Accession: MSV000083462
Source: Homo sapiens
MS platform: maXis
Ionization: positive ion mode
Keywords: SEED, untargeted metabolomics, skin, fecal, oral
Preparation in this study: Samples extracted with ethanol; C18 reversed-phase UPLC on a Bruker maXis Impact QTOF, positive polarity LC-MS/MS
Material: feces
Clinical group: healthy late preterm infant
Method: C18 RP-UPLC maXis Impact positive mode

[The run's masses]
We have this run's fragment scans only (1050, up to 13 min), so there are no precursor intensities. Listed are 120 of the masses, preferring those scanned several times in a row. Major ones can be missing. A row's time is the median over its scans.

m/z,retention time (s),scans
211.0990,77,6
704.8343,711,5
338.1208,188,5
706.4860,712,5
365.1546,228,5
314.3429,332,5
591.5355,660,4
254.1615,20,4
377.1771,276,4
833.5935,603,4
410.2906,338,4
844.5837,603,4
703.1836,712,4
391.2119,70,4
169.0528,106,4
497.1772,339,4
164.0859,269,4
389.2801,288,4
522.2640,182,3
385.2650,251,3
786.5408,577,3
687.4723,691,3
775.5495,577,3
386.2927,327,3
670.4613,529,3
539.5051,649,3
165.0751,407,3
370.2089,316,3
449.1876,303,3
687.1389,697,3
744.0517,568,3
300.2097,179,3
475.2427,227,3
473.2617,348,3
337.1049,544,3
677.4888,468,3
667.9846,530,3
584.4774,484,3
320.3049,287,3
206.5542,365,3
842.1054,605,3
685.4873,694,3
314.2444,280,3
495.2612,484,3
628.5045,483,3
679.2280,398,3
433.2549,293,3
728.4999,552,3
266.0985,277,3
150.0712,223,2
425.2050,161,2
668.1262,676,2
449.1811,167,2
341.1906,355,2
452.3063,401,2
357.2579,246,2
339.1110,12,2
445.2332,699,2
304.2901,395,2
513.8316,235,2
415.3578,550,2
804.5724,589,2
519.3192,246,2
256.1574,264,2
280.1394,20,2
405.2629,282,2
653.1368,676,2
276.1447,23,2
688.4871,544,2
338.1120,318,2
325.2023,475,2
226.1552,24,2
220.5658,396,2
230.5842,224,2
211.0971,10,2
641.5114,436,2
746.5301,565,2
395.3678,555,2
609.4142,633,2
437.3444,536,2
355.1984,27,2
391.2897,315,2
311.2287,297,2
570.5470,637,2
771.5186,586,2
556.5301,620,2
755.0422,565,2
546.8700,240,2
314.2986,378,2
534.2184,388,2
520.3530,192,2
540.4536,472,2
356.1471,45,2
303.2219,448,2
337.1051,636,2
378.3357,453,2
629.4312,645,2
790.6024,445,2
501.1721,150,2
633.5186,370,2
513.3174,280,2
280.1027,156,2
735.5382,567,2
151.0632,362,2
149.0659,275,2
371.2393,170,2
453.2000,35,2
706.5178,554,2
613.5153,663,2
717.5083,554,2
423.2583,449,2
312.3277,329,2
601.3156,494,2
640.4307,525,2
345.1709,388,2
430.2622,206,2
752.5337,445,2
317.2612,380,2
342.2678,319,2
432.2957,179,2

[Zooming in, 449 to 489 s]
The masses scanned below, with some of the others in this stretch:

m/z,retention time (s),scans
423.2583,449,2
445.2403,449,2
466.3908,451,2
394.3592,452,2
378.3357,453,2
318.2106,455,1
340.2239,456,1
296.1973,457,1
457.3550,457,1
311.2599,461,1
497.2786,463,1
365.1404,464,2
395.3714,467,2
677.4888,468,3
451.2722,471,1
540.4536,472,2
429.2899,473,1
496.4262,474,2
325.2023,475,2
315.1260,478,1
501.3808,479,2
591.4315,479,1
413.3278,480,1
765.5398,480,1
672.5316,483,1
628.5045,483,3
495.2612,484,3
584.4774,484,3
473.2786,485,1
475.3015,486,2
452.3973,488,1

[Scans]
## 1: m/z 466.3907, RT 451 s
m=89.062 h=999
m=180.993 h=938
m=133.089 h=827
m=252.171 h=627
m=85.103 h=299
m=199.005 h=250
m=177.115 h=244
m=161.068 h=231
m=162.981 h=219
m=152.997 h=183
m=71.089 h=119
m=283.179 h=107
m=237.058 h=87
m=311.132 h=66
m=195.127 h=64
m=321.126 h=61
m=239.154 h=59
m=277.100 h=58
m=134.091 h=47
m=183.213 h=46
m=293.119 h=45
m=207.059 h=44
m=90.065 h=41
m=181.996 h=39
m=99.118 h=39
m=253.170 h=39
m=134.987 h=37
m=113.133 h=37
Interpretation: Small ions: 89.062 C4H9O2+, 85.103 C6H13+. Formula: undetermined. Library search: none.

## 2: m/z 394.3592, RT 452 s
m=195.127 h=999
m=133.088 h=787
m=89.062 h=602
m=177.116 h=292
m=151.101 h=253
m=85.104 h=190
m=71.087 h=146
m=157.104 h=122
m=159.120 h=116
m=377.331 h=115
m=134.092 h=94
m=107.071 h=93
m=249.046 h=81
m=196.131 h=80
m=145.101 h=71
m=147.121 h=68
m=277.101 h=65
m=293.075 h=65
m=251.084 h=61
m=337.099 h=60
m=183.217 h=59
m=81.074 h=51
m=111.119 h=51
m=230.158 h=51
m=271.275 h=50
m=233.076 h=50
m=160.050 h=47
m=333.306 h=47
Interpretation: Mass differences fit NH3 to 377.331. Small ions: 89.062 C4H9O2+, 71.087 C5H11+. Formula: undetermined. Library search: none.

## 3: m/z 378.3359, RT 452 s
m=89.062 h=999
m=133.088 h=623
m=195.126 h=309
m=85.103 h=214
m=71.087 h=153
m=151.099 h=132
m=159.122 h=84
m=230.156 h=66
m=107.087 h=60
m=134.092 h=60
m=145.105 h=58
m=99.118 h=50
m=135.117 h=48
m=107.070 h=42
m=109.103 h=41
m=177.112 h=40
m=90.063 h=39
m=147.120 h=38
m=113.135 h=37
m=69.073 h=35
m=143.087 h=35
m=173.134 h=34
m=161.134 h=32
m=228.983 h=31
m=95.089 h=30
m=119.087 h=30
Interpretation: Small ions: 107.087 C8H11+, 85.103 C6H13+, 71.087 C5H11+. Formula: undetermined. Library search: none.

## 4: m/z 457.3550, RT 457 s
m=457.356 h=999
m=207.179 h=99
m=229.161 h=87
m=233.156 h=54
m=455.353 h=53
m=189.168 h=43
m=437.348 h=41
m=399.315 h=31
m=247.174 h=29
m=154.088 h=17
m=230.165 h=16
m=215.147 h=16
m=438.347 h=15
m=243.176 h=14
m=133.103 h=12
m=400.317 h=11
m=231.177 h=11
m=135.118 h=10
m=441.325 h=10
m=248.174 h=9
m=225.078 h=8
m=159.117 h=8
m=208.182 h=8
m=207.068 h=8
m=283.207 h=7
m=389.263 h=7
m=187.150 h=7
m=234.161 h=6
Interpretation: Best ion formula, uncertain: C24H50NaO6+. Another ion of the same compound would help confirm this.

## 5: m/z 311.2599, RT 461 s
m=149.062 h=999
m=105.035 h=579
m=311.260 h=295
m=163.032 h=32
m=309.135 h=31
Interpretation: Best ion formula, uncertain: C19H35O3+. Another ion of the same compound would help confirm this. Some main peaks are unassigned, so the spectrum may be mixed.

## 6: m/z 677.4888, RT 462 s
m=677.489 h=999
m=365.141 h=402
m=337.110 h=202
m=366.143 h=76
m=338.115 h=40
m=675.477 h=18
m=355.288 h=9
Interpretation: Best ion formula, uncertain: C34H70NaO11+. Another ion of the same compound would help confirm this.

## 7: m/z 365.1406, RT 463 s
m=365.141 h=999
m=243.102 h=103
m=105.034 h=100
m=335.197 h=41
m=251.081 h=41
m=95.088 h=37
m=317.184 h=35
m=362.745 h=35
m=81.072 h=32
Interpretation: Best ion formula, uncertain: C20H22NaO5+. This scan alone may not settle the call.
Fragment ions:
- 365.141 precursor
- 105.034 C7H5O+
- 81.072 C6H9+

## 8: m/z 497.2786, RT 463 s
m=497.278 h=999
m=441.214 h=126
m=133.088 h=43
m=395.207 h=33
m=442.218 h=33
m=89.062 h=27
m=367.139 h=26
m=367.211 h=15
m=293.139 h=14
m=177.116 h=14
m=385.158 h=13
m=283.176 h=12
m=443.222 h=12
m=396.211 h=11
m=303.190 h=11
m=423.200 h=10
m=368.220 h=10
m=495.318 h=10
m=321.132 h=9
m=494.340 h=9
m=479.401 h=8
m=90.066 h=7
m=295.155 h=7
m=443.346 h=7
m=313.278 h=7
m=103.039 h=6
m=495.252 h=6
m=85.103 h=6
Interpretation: Best ion formula, uncertain: C24H42NaO9+. This scan alone may not settle the call.
Fragment ions:
- 497.278 precursor
- 441.214 C20H34NaO9+ (C4H8 lost)
- 423.200 C20H32NaO8+ (C4H10O lost)
- 367.139 C16H24NaO8+
- 321.132 C15H22NaO6+
- 313.278 C19H37O3+
- 293.139 C14H22NaO5+
- 283.176 C12H27O7+
- 133.088 C6H13O3+
- 103.039 C4H7O3+
- 85.103 C6H13+

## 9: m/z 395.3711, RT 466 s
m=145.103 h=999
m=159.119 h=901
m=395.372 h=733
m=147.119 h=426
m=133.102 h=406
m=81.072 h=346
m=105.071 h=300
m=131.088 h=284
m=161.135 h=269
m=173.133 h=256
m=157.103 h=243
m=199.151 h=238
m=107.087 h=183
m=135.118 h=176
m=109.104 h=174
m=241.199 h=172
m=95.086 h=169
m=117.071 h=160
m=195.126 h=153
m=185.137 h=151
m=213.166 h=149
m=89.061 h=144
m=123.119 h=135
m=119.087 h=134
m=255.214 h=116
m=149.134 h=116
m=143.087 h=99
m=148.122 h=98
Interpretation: Likely formula C29H50O2 ([M+H-2H2O]+, ion C29H47+). Likely class: Steroids and steroid derivatives.
Fragment ions:
- 395.372 precursor
- 255.214 C19H27+
- 213.166 C16H21+
- 199.151 C15H19+
- 173.133 C13H17+
- 159.119 C12H15+
- 157.103 C12H13+
- 149.134 C11H17+
- 147.119 C11H15+
- 145.103 C11H13+
- 143.087 C11H11+
- 135.118 C10H15+
- 133.102 C10H13+
- 123.119 C9H15+
- 119.087 C9H11+
- 117.071 C9H9+
- 107.087 C8H11+
- 105.071 C8H9+
- 95.086 C7H11+
- 81.072 C6H9+

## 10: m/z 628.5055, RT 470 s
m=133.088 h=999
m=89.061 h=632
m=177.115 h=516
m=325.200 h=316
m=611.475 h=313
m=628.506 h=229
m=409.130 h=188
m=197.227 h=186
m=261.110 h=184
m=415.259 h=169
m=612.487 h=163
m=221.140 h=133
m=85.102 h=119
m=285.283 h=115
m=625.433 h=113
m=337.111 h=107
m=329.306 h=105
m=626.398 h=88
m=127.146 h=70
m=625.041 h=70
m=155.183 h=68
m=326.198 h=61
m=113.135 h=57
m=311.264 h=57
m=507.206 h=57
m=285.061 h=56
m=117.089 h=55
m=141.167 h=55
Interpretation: Best ion formula, uncertain: C32H70NO10+. This scan alone may not settle the call.
Fragment ions:
- 628.506 precursor
- 611.475 C32H67O10+ (NH3 lost)
- 415.259 C18H39O10+
- 329.306 C20H41O3+
- 326.198 C17H28NO5+
- 325.200 C18H29O5+
- 221.140 C10H21O5+
- 197.227 C14H29+
- 133.088 C6H13O3+
- 117.089 C6H13O2+
- 89.061 C4H9O2+
- 85.102 C6H13+

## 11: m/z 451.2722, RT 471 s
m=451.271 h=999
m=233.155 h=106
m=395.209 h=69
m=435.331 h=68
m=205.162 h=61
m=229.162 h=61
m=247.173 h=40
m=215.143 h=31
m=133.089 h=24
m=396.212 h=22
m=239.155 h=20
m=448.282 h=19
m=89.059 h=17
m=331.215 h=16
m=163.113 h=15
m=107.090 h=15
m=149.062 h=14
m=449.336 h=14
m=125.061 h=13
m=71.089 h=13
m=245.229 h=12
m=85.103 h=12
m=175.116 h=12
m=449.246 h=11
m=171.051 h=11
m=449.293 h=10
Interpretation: Mass differences fit C4H8 to 395.209. Small ions: 125.061 C7H9O2+, 89.059 C4H9O2+. Formula: undetermined. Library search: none.

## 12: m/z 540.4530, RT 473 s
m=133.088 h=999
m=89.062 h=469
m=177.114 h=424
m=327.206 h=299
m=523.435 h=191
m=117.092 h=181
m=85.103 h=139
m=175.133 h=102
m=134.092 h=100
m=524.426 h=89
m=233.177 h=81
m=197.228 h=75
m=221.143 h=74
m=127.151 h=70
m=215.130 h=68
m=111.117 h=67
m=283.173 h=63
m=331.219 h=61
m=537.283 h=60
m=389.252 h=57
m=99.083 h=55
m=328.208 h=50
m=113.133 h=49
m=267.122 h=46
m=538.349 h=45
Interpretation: Best ion formula, uncertain: C28H62NO8+. This scan alone may not settle the call.
Fragment ions:
- 197.228 C14H29+
- 175.133 C9H19O3+
- 117.092 C6H13O2+
- 113.133 C8H17+
- 111.117 C8H15+
- 85.103 C6H13+

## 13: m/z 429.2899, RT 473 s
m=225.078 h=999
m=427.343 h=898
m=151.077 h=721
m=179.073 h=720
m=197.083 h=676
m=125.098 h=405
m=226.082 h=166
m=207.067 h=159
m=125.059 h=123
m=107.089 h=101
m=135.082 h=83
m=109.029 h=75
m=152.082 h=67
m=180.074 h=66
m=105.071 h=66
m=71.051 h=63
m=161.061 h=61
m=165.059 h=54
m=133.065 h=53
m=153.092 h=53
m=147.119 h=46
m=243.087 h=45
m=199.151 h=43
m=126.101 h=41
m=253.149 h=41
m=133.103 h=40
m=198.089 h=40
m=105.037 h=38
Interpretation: Likely formula C23H40O7 ([M+H]+, ion C23H41O7+). This scan alone may not settle the call.
Fragment ions:
- 243.087 C11H15O6+
- 225.078 C11H13O5+
- 207.067 C11H11O4+
- 199.151 C15H19+
- 197.083 C10H13O4+
- 161.061 C10H9O2+
- 153.092 C9H13O2+
- 151.077 C9H11O2+
- 135.082 C9H11O+
- 133.103 C10H13+
- 133.065 C9H9O+
- 125.098 C8H13O+
- 125.059 C7H9O2+
- 109.029 C6H5O2+
- 105.071 C8H9+
- 71.051 C4H7O+

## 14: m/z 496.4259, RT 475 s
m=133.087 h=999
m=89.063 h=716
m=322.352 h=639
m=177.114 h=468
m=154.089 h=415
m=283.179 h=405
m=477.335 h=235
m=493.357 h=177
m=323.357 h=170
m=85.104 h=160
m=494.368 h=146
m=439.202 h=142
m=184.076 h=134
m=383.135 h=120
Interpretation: Best ion formula, uncertain: C26H58NO7+. This scan alone may not settle the call.

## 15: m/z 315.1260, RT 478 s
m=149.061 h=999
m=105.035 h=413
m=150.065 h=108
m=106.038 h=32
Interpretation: Likely Diethylene glycol dibenzoate, O=C(OCCOCCOC(=O)c1ccccc1)c1ccccc1 or a close isomer (C18H18O5, [M+H]+).
Fragment ions:
- 149.061 C9H9O2+
- 105.035 C7H5O+
Possible structures for C18H18O5 [M+H]+ (probability):
- Diethylene glycol dibenzoate, O=C(OCCOCCOC(=O)c1ccccc1)c1ccccc1 (45%)
- other (55%)

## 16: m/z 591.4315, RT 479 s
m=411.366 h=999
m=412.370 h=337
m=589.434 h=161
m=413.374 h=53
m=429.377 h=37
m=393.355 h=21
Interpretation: Likely formula C35H58O7 ([M+H]+, ion C35H59O7+). This scan alone may not settle the call.
Fragment ions:
- 411.366 C29H47O+
Possible structures for C35H58O7 [M+H]+ (probability):
- CCC(CCC(C)C1CCC2C3C(=O)C=C4CC(OC5OC(CO)C(O)C(O)C5O)CCC4(C)C3CCC12C)C(C)C (38%)
- other (62%)

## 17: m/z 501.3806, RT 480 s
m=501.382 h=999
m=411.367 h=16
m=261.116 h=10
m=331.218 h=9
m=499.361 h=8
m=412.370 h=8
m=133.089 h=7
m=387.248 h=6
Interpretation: Best ion formula, uncertain: C26H54NaO7+. Another ion of the same compound would help confirm this.

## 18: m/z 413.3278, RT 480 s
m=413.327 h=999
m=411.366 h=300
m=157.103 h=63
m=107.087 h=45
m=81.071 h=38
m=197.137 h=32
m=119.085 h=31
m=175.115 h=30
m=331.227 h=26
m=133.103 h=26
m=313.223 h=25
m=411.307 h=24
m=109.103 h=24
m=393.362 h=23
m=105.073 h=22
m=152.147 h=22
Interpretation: Small ions: 109.103 C8H13+, 107.087 C8H11+, 81.071 C6H9+. Formula: undetermined. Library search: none.

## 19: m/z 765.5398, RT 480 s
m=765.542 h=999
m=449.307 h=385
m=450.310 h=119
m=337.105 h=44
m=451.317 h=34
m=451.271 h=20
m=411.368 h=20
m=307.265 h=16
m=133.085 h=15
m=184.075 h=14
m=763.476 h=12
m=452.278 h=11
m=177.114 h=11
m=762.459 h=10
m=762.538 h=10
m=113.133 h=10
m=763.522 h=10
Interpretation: Best ion formula, uncertain: C42H79NaO8P+. Another ion of the same compound would help confirm this.
Fragment ions:
- 765.542 precursor
- 451.317 C23H48O6P+

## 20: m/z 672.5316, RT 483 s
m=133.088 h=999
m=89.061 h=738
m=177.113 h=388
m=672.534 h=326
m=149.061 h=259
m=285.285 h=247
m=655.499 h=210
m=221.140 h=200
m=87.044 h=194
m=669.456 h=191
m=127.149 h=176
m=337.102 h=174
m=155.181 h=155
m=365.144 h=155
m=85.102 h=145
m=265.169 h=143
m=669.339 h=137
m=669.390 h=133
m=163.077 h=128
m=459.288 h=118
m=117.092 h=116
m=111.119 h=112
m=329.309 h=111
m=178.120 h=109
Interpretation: Best ion formula, uncertain: C34H74NO11+. This scan alone may not settle the call.
Fragment ions:
- 672.534 precursor
- 655.499 C34H71O11+ (NH3 lost)
- 221.140 C10H21O5+
- 177.113 C8H17O4+
- 163.077 C10H11O2+
- 155.181 C11H23+
- 149.061 C9H9O2+
- 127.149 C9H19+
- 117.092 C6H13O2+
- 111.119 C8H15+
- 89.061 C4H9O2+
- 87.044 C4H7O2+
- 85.102 C6H13+

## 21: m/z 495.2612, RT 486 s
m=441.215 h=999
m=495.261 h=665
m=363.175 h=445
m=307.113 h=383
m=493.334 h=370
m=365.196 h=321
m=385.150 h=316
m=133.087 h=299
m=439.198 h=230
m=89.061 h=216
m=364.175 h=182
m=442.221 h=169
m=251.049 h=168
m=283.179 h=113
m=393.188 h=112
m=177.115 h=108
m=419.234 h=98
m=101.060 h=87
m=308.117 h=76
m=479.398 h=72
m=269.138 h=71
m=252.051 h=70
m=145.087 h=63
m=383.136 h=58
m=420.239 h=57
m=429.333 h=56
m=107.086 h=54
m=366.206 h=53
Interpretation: Best ion formula, uncertain: C30H40O4P+. This scan alone may not settle the call.

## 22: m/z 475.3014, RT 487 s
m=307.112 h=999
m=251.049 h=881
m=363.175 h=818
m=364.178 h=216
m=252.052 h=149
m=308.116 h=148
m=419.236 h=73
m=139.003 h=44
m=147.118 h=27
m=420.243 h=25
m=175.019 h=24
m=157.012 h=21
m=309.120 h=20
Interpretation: Likely formula C28H43O4P ([M+H]+, ion C28H44O4P+).
Fragment ions:
- 419.236 C24H36O4P+ (C4H8 lost)
- 363.175 C20H28O4P+
- 307.112 C16H20O4P+

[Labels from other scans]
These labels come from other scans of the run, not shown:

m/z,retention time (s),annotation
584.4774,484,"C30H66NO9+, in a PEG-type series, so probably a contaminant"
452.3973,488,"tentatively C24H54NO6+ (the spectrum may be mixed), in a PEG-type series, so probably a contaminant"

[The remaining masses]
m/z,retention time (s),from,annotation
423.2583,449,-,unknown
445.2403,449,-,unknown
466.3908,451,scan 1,unknown
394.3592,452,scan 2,unknown
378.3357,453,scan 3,unknown
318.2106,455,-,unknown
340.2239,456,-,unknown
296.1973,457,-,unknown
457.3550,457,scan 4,tentatively C24H50NaO6+
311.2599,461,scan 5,tentatively C19H35O3+ (the spectrum may be mixed)
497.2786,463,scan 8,tentatively C24H42NaO9+
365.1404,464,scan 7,tentatively C20H22NaO5+
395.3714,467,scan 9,probably C29H50O2 [M+H-2H2O]+
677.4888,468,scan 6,tentatively C34H70NaO11+
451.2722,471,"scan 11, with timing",probably [M+Na]+ of the molecule that gives 429.2899 (C23H40O7)
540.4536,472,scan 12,"tentatively C28H62NO8+, in a PEG-type series, so probably a contaminant"
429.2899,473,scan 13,probably C23H40O7 [M+H]+
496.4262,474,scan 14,"tentatively C26H58NO7+, in a PEG-type series, so probably a contaminant"
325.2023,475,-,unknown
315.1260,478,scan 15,"likely Diethylene glycol dibenzoate or an isomer, C18H18O5 [M+H]+, usually a lab contaminant"
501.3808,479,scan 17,tentatively C26H54NaO7+
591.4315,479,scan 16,probably C35H58O7 [M+H]+
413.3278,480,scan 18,unknown
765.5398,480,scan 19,tentatively C42H79NaO8P+
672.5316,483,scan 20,"tentatively C34H74NO11+, in a PEG-type series, so probably a contaminant"
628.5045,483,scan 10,"tentatively C32H70NO10+, in a PEG-type series, so probably a contaminant"
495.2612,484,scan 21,tentatively C30H40O4P+
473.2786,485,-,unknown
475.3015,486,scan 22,probably C28H43O4P [M+H]+

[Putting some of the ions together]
- At 473 s, 2 masses probably come from one molecule, C23H40O7: 429.2899 [M+H]+ and 451.2722 [M+Na]+.